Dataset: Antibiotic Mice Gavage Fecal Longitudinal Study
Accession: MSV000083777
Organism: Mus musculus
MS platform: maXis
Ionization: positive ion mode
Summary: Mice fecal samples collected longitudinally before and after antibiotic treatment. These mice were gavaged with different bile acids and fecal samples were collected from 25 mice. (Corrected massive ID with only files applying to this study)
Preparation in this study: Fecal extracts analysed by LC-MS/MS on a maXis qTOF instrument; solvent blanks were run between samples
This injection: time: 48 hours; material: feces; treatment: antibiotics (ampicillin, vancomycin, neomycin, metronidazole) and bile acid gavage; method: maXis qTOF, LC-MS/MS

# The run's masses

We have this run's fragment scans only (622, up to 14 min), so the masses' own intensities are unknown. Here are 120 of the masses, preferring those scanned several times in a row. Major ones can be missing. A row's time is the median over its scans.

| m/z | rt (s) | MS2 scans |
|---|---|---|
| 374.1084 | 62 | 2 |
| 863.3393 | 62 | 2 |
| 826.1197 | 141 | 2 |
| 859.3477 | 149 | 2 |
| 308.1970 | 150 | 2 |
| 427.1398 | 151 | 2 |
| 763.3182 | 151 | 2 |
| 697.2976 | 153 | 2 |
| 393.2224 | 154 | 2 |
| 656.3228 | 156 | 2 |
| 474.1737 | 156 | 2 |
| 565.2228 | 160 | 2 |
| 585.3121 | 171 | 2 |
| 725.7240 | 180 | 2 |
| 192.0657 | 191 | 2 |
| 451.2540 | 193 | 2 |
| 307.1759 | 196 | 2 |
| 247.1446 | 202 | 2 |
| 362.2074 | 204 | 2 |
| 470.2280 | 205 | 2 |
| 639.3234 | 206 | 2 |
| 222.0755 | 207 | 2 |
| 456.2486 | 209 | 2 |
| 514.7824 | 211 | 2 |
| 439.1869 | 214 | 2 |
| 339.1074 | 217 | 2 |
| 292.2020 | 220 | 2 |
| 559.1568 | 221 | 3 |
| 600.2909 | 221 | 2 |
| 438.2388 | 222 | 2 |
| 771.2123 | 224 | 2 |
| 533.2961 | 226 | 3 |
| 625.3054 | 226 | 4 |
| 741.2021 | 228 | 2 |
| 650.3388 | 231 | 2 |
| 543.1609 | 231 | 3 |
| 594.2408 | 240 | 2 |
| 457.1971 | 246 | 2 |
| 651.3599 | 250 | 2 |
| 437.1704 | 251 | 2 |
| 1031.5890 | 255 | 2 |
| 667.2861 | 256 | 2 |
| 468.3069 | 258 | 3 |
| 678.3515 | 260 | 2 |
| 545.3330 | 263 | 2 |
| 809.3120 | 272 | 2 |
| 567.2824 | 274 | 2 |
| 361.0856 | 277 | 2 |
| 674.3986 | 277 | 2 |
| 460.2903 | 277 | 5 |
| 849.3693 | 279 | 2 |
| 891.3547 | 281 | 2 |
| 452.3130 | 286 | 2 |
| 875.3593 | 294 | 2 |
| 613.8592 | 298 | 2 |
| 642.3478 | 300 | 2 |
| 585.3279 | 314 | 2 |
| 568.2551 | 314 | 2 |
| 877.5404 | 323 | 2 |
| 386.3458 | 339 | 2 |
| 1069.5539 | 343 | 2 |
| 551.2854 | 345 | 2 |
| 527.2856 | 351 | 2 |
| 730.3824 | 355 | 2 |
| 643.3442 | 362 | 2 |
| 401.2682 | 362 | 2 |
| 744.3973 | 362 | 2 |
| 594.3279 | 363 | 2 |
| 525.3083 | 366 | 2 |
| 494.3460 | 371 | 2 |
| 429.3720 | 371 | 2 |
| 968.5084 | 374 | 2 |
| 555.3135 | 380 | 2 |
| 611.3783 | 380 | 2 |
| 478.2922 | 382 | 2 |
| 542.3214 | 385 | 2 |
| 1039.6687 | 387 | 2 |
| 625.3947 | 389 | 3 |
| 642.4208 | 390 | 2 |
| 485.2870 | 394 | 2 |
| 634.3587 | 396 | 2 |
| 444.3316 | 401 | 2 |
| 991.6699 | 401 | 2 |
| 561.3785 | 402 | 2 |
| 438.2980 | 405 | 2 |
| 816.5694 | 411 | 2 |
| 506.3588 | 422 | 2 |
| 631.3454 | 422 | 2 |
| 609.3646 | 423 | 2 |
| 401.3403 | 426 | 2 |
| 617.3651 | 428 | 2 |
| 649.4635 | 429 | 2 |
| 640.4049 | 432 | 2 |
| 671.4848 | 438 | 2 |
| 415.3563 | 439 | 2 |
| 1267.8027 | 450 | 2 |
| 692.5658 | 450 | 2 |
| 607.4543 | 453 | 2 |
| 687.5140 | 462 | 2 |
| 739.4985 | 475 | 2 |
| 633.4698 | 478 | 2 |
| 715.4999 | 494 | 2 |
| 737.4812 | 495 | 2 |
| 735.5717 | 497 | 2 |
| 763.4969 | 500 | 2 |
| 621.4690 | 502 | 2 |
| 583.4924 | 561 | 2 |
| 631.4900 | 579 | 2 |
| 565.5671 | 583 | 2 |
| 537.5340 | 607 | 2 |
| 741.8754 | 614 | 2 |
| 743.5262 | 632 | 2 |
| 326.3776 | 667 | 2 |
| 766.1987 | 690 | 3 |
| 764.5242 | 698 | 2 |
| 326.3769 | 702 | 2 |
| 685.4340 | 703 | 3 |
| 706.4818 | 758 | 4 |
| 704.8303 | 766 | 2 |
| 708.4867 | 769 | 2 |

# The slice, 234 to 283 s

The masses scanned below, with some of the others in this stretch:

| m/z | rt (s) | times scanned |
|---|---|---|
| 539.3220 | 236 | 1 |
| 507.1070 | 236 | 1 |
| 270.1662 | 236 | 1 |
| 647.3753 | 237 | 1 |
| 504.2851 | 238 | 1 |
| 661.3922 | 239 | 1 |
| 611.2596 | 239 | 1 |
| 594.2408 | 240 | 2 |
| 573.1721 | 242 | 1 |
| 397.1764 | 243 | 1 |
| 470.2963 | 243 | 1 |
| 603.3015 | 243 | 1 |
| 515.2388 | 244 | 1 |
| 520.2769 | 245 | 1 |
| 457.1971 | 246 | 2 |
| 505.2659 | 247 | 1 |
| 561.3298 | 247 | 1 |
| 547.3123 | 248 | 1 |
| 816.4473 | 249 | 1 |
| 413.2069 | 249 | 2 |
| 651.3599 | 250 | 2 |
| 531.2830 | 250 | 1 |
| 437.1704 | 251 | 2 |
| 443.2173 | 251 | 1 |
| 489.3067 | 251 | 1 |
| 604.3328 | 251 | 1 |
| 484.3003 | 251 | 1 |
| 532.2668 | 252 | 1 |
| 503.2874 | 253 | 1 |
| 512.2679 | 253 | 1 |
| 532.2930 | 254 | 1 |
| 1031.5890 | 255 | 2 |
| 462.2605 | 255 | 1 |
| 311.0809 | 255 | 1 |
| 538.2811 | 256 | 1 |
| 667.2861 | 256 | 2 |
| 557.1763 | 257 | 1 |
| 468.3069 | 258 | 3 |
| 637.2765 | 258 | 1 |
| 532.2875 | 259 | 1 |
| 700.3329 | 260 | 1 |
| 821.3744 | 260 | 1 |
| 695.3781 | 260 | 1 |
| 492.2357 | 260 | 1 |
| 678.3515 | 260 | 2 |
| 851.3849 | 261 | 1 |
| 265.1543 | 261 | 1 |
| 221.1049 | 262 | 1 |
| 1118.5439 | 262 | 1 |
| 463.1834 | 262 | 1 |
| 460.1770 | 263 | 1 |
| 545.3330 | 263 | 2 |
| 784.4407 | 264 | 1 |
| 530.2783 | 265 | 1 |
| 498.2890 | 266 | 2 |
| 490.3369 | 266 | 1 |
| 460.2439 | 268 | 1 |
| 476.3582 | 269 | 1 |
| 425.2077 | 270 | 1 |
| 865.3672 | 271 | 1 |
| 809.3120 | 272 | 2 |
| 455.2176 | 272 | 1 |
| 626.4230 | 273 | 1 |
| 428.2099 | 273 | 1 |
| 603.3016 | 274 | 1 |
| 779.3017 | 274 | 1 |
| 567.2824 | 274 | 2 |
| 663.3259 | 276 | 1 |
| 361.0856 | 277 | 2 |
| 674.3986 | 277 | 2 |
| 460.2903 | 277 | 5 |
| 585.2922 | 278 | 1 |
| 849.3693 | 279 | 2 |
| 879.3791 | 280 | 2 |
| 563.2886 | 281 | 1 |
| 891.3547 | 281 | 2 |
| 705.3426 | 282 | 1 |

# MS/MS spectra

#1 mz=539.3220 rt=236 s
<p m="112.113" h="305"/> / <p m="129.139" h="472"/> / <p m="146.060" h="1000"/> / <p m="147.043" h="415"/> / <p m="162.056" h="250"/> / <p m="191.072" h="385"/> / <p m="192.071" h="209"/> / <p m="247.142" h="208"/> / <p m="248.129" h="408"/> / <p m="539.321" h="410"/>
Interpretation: C30H43N4O5+; most likely C30H42N4O5 as [M+H]+. No structure assigned. A better scan would help confirm this.
Candidates for C30H42N4O5 [M+H]+, with the chance of each:
- COc1ccc(C=CC(=O)N2CCCCNCCCNC(c3ccc(O)cc3)CC(=O)NCCC2)cc1OC (in silico) 11%
- not listed 89%

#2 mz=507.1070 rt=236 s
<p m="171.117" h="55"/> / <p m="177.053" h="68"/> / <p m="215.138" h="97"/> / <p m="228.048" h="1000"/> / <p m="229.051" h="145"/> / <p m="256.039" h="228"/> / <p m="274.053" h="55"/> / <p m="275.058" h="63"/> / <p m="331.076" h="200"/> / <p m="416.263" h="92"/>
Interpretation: Small ions: 171.117 C13H15+. Formula: undetermined. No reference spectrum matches.

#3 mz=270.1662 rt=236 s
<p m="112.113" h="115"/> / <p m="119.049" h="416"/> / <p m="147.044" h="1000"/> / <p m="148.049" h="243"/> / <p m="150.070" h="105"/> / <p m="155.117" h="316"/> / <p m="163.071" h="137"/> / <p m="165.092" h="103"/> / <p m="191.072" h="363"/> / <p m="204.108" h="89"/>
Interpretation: Formula: undetermined. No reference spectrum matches.

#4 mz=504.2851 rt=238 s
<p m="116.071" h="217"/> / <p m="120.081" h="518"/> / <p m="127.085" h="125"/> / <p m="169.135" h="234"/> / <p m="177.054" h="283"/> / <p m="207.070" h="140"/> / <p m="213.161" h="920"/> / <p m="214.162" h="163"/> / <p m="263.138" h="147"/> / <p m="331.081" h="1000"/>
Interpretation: Small ions: 120.081 C8H10N+. Commonly read as 120.081 (phenylalanine immonium), though other structures fit. Formula: undetermined. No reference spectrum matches.

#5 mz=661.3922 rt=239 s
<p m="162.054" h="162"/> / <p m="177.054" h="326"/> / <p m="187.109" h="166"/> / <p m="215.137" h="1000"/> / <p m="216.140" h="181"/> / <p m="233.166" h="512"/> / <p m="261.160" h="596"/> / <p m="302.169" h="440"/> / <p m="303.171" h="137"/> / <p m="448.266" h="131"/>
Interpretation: C33H53N6O8+; most likely C33H52N6O8 as [M+H]+. No structure assigned. A better scan would help confirm this.
Candidates for C33H52N6O8 [M+H]+, with the chance of each:
- CC(C)CC(NC(=O)C(N)Cc1ccccc1)C(=O)NC(C(=O)NC(CO)C(=O)N1CCCC1C(=O)NC(C(=O)O)C(C)C)C(C)C (in silico) 7%
- CCC(C)C(NC(=O)C(N)Cc1ccccc1)C(=O)NC(C(=O)NC(CO)C(=O)N1CCCC1C(=O)NC(C(=O)O)C(C)C)C(C)C (in silico) 4%
- not listed 89%

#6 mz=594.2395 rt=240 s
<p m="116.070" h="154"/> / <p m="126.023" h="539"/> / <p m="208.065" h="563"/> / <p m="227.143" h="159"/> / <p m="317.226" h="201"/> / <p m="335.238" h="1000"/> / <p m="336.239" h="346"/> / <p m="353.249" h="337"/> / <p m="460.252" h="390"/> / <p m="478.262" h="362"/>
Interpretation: Assigned product ions: 478.262 C22H40NO10+, 460.252 C22H38NO9+, 353.249 C21H37O2S+. C26H44NO10S2+; most likely C26H43NO10S2 as [M+H]+. No structure assigned.

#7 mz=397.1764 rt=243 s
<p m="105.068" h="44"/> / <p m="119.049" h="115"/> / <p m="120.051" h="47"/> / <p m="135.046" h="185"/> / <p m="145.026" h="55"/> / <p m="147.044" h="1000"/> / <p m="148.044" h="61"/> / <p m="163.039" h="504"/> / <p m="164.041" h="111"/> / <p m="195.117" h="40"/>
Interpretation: Assigned product ions: 163.039 C9H7O3+, 147.044 C9H7O2+, 119.049 C8H7O+. C22H25N2O5+; most likely C22H24N2O5 as [M+H]+. No structure assigned. Class: Cinnamic acids and derivatives.
Candidates for C22H24N2O5 [M+H]+, with the chance of each:
- O=C(C=Cc1ccc(O)cc1)NCCCCNC(=O)C=Cc1ccc(O)c(O)c1 43%
- not listed 57%

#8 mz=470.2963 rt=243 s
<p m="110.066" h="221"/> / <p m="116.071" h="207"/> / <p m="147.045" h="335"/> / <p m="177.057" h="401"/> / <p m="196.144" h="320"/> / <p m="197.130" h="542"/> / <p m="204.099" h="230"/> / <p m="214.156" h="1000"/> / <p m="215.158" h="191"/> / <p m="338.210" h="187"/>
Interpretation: Tentative composition C22H40N5O6+. A better scan would help confirm this.
Candidates for C22H39N5O6 [M+H]+, with the chance of each:
- Gln-Leu-Leu-Pro, CC(C)CC(NC(=O)C(N)CCC(N)=O)C(=O)NC(CC(C)C)C(=O)N1CCCC1C(=O)O 16%
- not listed 84%

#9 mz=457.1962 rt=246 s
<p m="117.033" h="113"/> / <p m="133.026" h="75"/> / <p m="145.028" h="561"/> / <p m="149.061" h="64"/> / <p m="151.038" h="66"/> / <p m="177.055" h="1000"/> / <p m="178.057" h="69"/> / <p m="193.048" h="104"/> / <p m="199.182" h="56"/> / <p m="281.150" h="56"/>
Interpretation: Fragment formulas: 281.150 C14H21N2O4+, 193.048 C10H9O4+, 177.055 C10H9O3+, 151.038 C8H7O3+, 145.028 C9H5O2+, 117.033 C8H5O+. C24H29N2O7+; most likely C24H28N2O7 as [M+H]+. No structure assigned. Class: Cinnamic acids and derivatives.

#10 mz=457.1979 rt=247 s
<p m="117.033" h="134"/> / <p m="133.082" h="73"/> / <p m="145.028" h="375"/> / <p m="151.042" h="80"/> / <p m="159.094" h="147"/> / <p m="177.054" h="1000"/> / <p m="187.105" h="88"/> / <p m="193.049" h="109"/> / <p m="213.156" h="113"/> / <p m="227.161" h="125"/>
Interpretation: C24H29N2O7+; most likely C24H28N2O7 as [M+H]+. No structure assigned. A better scan would help confirm this.

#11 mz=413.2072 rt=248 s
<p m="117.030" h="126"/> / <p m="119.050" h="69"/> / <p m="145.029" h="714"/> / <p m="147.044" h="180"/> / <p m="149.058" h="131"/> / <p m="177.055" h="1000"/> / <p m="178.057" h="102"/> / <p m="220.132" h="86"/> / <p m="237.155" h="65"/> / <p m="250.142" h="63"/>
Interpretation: Fragments: 250.142 C14H20NO3+, 220.132 C13H18NO2+, 177.055 C10H9O3+, 147.044 C9H7O2+, 145.029 C9H5O2+, 119.050 C8H7O+. C23H29N2O5+; most likely C23H28N2O5 as [M+H]+. No structure assigned. Class: Cinnamic acids and derivatives.
Candidates for C23H28N2O5 [M+H]+, with the chance of each:
- COc1cc(C=CC(=O)NCCCCNC(=O)CCc2ccc(O)cc2)ccc1O (in silico) 15%
- COc1cc(C=CC(=O)N(CCCCN)C(=O)CCc2ccc(O)cc2)ccc1O (in silico) 3%
- not listed 82%

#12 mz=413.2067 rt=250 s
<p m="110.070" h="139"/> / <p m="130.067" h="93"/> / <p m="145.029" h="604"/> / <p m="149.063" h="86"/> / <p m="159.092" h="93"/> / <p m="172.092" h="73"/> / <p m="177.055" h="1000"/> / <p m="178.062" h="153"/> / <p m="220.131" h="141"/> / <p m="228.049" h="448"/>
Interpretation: C23H29N2O5+; most likely C23H28N2O5 as [M+H]+. No structure assigned.

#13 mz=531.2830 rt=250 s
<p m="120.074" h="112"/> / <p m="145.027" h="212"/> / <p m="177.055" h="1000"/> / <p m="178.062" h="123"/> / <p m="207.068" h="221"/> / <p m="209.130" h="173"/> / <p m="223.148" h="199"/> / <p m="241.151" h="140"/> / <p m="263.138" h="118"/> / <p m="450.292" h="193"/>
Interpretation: Formula: undetermined. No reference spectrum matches.

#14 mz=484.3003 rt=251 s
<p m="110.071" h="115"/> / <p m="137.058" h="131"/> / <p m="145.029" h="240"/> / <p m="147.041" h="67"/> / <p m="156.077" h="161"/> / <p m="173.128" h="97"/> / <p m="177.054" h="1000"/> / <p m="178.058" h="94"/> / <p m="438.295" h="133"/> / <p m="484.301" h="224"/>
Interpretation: Losses from the precursor: CH2O2 to 438.295. Small ions: 173.128 C8H17N2O2+, 110.071 C5H8N3+. Formula: undetermined. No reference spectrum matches.

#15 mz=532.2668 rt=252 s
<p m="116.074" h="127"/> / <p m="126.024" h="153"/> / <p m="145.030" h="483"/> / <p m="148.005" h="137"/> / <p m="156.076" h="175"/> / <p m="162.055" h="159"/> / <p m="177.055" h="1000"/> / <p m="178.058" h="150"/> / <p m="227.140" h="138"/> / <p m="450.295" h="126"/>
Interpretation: Small ions: 156.076 C6H10N3O2+. Formula: undetermined. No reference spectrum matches.

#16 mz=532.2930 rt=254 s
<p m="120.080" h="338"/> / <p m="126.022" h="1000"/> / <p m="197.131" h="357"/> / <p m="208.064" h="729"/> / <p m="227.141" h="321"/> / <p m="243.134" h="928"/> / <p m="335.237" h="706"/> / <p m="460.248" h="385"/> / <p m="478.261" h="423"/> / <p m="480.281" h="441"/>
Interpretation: Losses from the precursor: 3 H2O to 478.261. Fragments: 335.237 C24H31O+, 208.064 C7H14NO4S+, 126.022 C2H8NO3S+. C26H46NO8S+; most likely C26H45NO8S as [M+H]+. No structure assigned.
Candidates for C26H45NO8S [M+H]+, with the chance of each:
- CC(CCC(=O)NCCS(=O)(=O)O)C1CCC2(O)C3C(O)CC4CC(O)CC(O)C4(C)C3CCC12C 14%
- CC(CCC(=O)NCCS(=O)(=O)O)C1CCC2C3C(O)CC4C(O)C(O)CCC4(C)C3CC(O)C12C 10%
- CCC12CCC(O)CC1C(O)C(O)C1C3CCC(C(C)CCC(=O)NCCS(=O)(=O)O)C3C(O)CC12 8%
- CC(CCC(=O)NCCS(=O)(=O)O)C1CCC2C3C(O)C(O)C4CC(O)CCC4(C)C3CC(O)C12C (in silico) 3%
- not listed 65%

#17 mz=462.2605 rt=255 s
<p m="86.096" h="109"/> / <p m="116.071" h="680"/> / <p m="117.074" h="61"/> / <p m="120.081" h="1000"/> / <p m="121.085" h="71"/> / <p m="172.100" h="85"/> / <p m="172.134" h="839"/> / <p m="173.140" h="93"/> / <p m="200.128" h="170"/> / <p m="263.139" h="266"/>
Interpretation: Assigned product ions: 172.134 C9H18NO2+, 120.081 C8H10N+. Tentative composition C24H36N3O6+.

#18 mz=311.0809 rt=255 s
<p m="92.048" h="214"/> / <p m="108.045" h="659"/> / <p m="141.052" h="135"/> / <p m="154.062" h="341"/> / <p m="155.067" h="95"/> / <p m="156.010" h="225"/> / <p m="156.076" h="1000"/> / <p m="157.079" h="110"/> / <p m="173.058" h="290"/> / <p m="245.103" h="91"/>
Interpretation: Fragments: 245.103 C12H13N4O2+, 156.076 C6H10N3O2+, 108.045 C6H6NO+, 92.048 C6H6N+. [M+H]+ of C12H14N4O4S, probably Sulfadimethoxine, COc1cc(NS(=O)(=O)c2ccc(N)cc2)nc(OC)n1.
Candidates for C12H14N4O4S [M+H]+, with the chance of each:
- Sulfadimethoxine, COc1cc(NS(=O)(=O)c2ccc(N)cc2)nc(OC)n1 75%
- Sulfadoxine, COc1ncnc(NS(=O)(=O)c2ccc(N)cc2)c1OC 8%
- sulphamoprine, COc1cc(OC)nc(NS(=O)(=O)c2ccc(N)cc2)n1 7%
- not listed 10%

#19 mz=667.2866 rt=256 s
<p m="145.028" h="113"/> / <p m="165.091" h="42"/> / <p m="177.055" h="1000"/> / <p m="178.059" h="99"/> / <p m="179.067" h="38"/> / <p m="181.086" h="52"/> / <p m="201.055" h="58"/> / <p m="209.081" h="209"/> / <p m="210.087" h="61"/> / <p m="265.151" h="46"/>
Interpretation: Assigned product ions: 209.081 C11H13O4+, 201.055 C12H9O3+, 181.086 C10H13O3+, 177.055 C10H9O3+, 165.091 C10H13O2+, 145.028 C9H5O2+. Tentative composition C35H43N2O11+.

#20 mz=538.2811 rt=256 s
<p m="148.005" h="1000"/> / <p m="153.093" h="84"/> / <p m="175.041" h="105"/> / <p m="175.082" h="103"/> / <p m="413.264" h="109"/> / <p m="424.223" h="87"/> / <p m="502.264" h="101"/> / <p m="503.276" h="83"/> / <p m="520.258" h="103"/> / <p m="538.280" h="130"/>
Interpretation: Peaks explained: 413.264 C24H38NaO4+, 148.005 C4H6NO3S+. C26H45NNaO7S+; most likely C26H45NO7S as [M+Na]+. No structure assigned.
Candidates for C26H45NO7S [M+Na]+, with the chance of each:
- taurohyocholic acid, CC(CCC(=O)NCCS(=O)(=O)O)C1CCC2C3C(O)C(O)C4CC(O)CCC4(C)C3CCC12C 7%
- CC(CCC(=O)NCCS(=O)(=O)O)C1CCC2C3(O)CCC4CC(O)CCC4(C)C3CC(O)C12C 6%
- CC(CCC(=O)NCCS(=O)(=O)O)C1CCC2C3CC(O)C4CC(O)CCC4(C)C3CC(O)C12C 4%
- CC(CCC(=O)NCCS(=O)(=O)O)C1CCC2C3C(O)CC4CC(O)CCC4(C)C3(O)CCC12C 3%
- not listed 80%

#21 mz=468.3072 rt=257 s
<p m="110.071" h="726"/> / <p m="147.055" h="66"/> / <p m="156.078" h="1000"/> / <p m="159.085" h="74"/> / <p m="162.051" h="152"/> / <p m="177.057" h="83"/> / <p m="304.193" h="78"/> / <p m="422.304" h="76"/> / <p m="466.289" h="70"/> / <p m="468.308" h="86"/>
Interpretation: Assigned ions: 162.051 C4H8N3O4+, 110.071 C5H8N3+. Tentative composition C24H42N3O6+. Class: Carboxylic acids and derivatives.
Candidates for C24H41N3O6 [M+H]+, with the chance of each:
- CCCCCCCCC1OOC(CCCCCCCC(=O)NC(Cc2cnc[nH]2)C(=O)O)O1 (in silico) 11%
- not listed 89%

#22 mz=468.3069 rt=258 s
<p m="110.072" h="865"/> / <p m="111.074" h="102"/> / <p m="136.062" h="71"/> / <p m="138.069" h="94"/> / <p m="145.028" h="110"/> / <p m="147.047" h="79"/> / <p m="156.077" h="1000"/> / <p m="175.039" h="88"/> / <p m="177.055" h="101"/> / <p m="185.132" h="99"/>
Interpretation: Fragments: 185.132 C14H17+, 177.055 C10H9O3+, 156.077 C6H10N3O2+, 145.028 C9H5O2+. Tentative composition C24H42N3O6+. Class: Carboxylic acids and derivatives.
Candidates for C24H41N3O6 [M+H]+, with the chance of each:
- CCCCCCCCC1OOC(CCCCCCCC(=O)NC(Cc2cnc[nH]2)C(=O)O)O1 (in silico) 11%
- not listed 89%

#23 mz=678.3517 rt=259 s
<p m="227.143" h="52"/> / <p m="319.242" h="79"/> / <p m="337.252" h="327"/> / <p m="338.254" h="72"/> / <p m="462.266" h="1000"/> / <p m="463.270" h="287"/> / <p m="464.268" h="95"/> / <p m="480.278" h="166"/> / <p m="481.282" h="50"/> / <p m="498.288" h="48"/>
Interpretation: Assigned ions: 337.252 C24H33O+, 319.242 C24H31+, 227.143 C16H19O+. C32H56NO12S+; most likely C32H55NO12S as [M+H]+. No structure assigned.

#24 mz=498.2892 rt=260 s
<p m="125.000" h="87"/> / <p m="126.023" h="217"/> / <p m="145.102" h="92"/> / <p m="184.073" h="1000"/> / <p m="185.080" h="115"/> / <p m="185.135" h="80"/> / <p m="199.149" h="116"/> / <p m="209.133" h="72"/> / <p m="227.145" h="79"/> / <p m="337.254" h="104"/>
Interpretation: Formula: undetermined. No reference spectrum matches.

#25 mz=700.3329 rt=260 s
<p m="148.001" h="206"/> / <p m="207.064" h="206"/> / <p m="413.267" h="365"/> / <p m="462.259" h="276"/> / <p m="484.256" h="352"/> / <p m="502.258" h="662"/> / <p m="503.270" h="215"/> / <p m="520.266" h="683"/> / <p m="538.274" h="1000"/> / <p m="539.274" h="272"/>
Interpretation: Elutes with scan 23, and the two masses fit one molecule, C32H55NO12S, as [M+H]+ there and [M+Na]+ here. Fragment formulas: 484.256 C21H42NO9S+, 413.267 C21H42NaO4S+, 148.001 C5H3NNaO3+. [M+Na]+ of C32H55NO12S; a weak lead is CC(CCC(=O)NCCS(=O)(=O)O)C1CCC2C3C(O)CC4CC(OC5OC(CO)C(O)C(O)C5O)CCC4(C)C3CC(O)C12C or something close to it.

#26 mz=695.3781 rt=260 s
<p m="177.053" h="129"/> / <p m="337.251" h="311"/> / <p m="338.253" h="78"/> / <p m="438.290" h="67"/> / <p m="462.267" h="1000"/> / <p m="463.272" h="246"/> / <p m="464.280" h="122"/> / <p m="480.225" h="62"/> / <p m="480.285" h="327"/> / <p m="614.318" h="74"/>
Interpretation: Appears at about the same time as scan 25, and the two masses fit one molecule, C32H55NO12S, as [M+Na]+ there and [M+NH4]+ here. That would make the ion C32H59N2O12S+.
Candidates for C32H55NO12S [M+NH4]+, with the chance of each:
- CC(CCC(=O)NCCS(=O)(=O)O)C1CCC2C3C(O)CC4CC(OC5OC(CO)C(O)C(O)C5O)CCC4(C)C3CC(O)C12C 25%
- not listed 75%

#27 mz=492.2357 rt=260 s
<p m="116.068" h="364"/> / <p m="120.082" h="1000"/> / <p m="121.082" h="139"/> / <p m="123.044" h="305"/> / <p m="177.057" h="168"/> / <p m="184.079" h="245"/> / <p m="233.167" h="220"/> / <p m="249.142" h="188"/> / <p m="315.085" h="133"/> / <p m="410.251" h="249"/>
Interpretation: Small ions: 123.044 C7H7O2+. Formula: undetermined. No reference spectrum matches.

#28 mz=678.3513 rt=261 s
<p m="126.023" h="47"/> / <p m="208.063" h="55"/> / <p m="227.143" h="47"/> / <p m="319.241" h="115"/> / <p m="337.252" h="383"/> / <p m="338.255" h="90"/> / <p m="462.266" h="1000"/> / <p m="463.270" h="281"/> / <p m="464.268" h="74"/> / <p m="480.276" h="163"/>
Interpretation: Appears at about the same time as scan 25, and the two masses fit one molecule, C32H55NO12S, as [M+Na]+ there and [M+H]+ here. So this ion is probably C32H56NO12S+.

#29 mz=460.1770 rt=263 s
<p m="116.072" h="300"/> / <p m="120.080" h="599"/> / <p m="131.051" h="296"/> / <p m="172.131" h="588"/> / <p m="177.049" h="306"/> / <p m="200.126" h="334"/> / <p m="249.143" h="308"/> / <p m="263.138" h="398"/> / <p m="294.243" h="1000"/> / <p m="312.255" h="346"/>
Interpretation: Small ions: 120.080 C8H10N+. Commonly read as 120.080 (phenylalanine immonium), though other structures fit. Formula: undetermined. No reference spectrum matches.

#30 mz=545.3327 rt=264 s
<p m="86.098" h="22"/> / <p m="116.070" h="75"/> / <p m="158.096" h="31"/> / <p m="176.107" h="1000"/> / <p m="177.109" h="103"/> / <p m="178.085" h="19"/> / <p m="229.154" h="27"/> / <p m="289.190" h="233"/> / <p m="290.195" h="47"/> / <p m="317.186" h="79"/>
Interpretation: Fragment formulas: 317.186 C18H25N2O3+, 289.190 C17H25N2O2+, 176.107 C11H14NO+, 116.070 C5H10NO2+. C29H45N4O6+; most likely C29H44N4O6 as [M+H]+. No structure assigned.

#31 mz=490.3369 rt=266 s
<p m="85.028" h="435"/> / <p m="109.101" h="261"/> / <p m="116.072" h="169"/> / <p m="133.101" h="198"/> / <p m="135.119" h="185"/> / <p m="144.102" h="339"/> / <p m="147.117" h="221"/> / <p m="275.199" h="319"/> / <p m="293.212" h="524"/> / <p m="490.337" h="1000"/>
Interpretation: Fragment formulas: 147.117 C11H15+, 144.102 C7H14NO2+, 109.101 C8H13+, 85.028 C4H5O2+. Tentative composition C25H48NO8+.

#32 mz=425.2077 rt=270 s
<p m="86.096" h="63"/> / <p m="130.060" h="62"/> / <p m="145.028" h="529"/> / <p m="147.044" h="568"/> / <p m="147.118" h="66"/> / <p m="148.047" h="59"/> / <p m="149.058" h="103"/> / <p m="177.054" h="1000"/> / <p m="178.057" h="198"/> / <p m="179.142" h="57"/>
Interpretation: Assigned product ions: 177.054 C10H9O3+, 147.044 C9H7O2+, 145.028 C9H5O2+. C24H29N2O5+; most likely C24H28N2O5 as [M+H]+. No structure assigned.

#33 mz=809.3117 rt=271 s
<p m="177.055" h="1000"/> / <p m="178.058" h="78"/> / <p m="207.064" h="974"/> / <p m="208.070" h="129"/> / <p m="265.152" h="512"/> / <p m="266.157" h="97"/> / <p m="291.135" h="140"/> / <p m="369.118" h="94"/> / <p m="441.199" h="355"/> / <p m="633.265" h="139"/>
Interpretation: Assigned product ions: 633.265 C31H41N2O12+, 369.118 C17H21O9+, 207.064 C11H11O4+, 177.055 C10H9O3+. Tentative composition C41H49N2O15+.

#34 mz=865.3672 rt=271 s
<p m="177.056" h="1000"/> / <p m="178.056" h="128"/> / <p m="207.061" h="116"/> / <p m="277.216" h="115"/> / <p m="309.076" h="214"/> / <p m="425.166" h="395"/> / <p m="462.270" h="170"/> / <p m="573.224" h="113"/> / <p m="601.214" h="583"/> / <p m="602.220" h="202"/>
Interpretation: Tentative composition C46H57O16+. A better scan would help confirm this.

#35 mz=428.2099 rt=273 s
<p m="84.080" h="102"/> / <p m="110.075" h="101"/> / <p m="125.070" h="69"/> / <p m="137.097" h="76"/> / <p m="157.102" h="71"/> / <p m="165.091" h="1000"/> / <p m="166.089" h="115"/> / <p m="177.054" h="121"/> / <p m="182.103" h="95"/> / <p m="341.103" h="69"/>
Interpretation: Peaks explained: 177.054 C10H9O3+, 166.089 C6H16NO2S+, 165.091 C10H13O2+. Tentative composition C21H34NO6S+.
Candidates for C21H33NO6S [M+H]+, with the chance of each:
- Cc1c(C)c2c(c(C)c1O)CCC(C)(CCCC(C)C(=O)NCCS(=O)(=O)O)O2 (in silico) 11%
- not listed 89%

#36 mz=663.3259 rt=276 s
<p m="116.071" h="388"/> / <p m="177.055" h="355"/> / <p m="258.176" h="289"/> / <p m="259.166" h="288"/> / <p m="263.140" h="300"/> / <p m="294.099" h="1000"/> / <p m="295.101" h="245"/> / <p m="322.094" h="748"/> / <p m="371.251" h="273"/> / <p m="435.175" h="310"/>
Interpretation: Small ions: 116.071 C5H10NO2+. Formula: undetermined. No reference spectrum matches.

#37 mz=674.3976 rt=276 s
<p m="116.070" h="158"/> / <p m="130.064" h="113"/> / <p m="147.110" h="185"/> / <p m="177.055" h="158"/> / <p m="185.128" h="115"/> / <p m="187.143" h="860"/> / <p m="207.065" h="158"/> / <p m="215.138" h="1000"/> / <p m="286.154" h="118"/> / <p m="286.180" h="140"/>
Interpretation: Small ions: 130.064 C9H8N+, 116.070 C5H10NO2+. Formula: undetermined. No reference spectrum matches.

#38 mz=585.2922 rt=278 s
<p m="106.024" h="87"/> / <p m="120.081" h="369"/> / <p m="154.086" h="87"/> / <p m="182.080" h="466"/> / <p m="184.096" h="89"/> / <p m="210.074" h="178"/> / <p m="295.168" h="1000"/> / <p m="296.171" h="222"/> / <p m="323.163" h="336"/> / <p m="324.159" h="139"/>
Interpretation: C30H41N4O8+; most likely C30H40N4O8 as [M+H]+. No structure assigned. A better scan would help confirm this.

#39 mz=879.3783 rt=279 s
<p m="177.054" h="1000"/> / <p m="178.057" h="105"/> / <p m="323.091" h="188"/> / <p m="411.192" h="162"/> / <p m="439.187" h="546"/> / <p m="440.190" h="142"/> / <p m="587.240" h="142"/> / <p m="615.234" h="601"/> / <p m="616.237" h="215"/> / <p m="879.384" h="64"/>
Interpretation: Fragment formulas: 411.192 C23H27N2O5+, 177.054 C10H9O3+. C48H55N4O12+; most likely C48H54N4O12 as [M+H]+. No structure assigned.

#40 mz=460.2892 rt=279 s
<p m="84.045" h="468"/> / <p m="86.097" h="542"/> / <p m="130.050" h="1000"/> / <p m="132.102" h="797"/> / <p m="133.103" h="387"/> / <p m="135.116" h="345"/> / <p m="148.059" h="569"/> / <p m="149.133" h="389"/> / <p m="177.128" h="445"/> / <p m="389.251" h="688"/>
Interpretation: Tentative composition C23H42NO8+. A better scan would help confirm this.

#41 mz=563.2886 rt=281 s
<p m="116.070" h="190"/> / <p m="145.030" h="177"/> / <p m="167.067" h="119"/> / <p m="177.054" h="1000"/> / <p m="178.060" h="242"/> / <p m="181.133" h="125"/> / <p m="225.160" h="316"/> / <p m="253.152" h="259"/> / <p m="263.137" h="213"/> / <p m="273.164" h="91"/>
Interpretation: Small ions: 116.070 C5H10NO2+. Formula: undetermined. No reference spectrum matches.

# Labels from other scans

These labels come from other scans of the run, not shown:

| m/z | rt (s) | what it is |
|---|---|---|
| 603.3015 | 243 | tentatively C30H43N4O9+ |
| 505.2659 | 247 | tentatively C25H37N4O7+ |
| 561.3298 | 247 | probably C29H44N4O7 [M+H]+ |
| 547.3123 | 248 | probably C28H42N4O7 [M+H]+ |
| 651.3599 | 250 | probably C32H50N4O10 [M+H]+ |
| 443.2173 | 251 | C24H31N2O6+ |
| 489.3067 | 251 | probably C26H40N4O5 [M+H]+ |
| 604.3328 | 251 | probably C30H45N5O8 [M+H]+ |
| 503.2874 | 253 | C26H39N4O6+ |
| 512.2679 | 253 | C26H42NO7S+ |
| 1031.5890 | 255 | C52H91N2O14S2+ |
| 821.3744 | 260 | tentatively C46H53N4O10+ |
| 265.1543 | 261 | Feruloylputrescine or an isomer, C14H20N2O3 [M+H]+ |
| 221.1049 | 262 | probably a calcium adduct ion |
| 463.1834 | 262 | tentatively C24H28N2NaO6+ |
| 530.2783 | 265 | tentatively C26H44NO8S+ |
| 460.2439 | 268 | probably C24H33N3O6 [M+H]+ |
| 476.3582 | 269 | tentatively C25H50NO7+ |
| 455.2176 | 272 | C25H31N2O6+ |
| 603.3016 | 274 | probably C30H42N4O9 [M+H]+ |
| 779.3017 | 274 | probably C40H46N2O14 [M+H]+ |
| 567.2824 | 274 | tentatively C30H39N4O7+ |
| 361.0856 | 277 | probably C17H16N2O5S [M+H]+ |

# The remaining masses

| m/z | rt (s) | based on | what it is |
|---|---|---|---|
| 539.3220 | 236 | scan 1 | probably C30H42N4O5 [M+H]+ |
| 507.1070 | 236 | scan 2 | no label |
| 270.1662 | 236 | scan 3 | no label |
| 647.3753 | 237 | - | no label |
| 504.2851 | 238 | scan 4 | no label |
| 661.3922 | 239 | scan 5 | probably C33H52N6O8 [M+H]+ |
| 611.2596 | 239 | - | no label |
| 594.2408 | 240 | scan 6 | probably C26H43NO10S2 [M+H]+ |
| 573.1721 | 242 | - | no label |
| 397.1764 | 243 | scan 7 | probably C22H24N2O5 [M+H]+ |
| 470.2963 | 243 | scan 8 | tentatively C22H40N5O6+ |
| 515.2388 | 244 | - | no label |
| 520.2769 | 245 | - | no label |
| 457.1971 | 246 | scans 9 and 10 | probably C24H28N2O7 [M+H]+ |
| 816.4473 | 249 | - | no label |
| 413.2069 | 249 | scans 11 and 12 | probably C23H28N2O5 [M+H]+ |
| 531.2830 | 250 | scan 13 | no label |
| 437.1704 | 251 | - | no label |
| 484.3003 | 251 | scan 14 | no label |
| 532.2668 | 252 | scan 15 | no label |
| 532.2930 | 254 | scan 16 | probably C26H45NO8S [M+H]+ |
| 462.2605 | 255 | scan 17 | tentatively C24H36N3O6+ |
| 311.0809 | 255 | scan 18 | likely Sulfadimethoxine, C12H14N4O4S [M+H]+, often an added standard |
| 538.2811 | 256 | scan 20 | probably C26H45NO7S [M+Na]+ |
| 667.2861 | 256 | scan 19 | tentatively C35H43N2O11+ |
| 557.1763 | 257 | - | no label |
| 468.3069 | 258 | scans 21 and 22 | tentatively C24H42N3O6+ |
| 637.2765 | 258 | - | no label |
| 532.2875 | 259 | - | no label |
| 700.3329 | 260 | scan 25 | tentatively CC(CCC(=O)NCCS(=O)(=O)O)C1CCC2C3C(O)CC4CC(OC5OC(CO)C(O)C(O)C5O)CCC4(C)C3CC(O)C12C or an isomer, C32H55NO12S [M+Na]+ |
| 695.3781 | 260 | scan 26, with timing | probably [M+NH4]+ of the molecule that gives 700.3329 (C32H55NO12S) |
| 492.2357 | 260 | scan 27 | no label |
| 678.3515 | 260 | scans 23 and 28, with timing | probably [M+H]+ of the molecule that gives 700.3329 (C32H55NO12S) |
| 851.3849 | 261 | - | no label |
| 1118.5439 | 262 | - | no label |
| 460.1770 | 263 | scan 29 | no label |
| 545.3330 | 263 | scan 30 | probably C29H44N4O6 [M+H]+ |
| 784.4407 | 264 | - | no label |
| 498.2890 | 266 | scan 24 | no label |
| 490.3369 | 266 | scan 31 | tentatively C25H48NO8+ |
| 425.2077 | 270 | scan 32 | probably C24H28N2O5 [M+H]+ |
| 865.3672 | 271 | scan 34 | tentatively C46H57O16+ |
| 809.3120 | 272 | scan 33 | tentatively C41H49N2O15+ |
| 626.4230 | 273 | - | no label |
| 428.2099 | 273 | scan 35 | tentatively C21H34NO6S+ |
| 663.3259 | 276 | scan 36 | no label |
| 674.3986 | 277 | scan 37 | no label |
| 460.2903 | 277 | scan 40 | tentatively C23H42NO8+ |
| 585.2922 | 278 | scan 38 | probably C30H40N4O8 [M+H]+ |
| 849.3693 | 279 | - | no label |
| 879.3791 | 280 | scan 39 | probably C48H54N4O12 [M+H]+ |
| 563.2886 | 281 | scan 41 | no label |
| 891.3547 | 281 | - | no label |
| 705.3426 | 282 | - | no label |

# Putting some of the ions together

- At 260 s, 3 masses probably come from one molecule, tentatively CC(CCC(=O)NCCS(=O)(=O)O)C1CCC2C3C(O)CC4CC(OC5OC(CO)C(O)C(O)C5O)CCC4(C)C3CC(O)C12C or an isomer (C32H55NO12S): 700.3329 [M+Na]+, 678.3515 [M+H]+ and 695.3781 [M+NH4]+.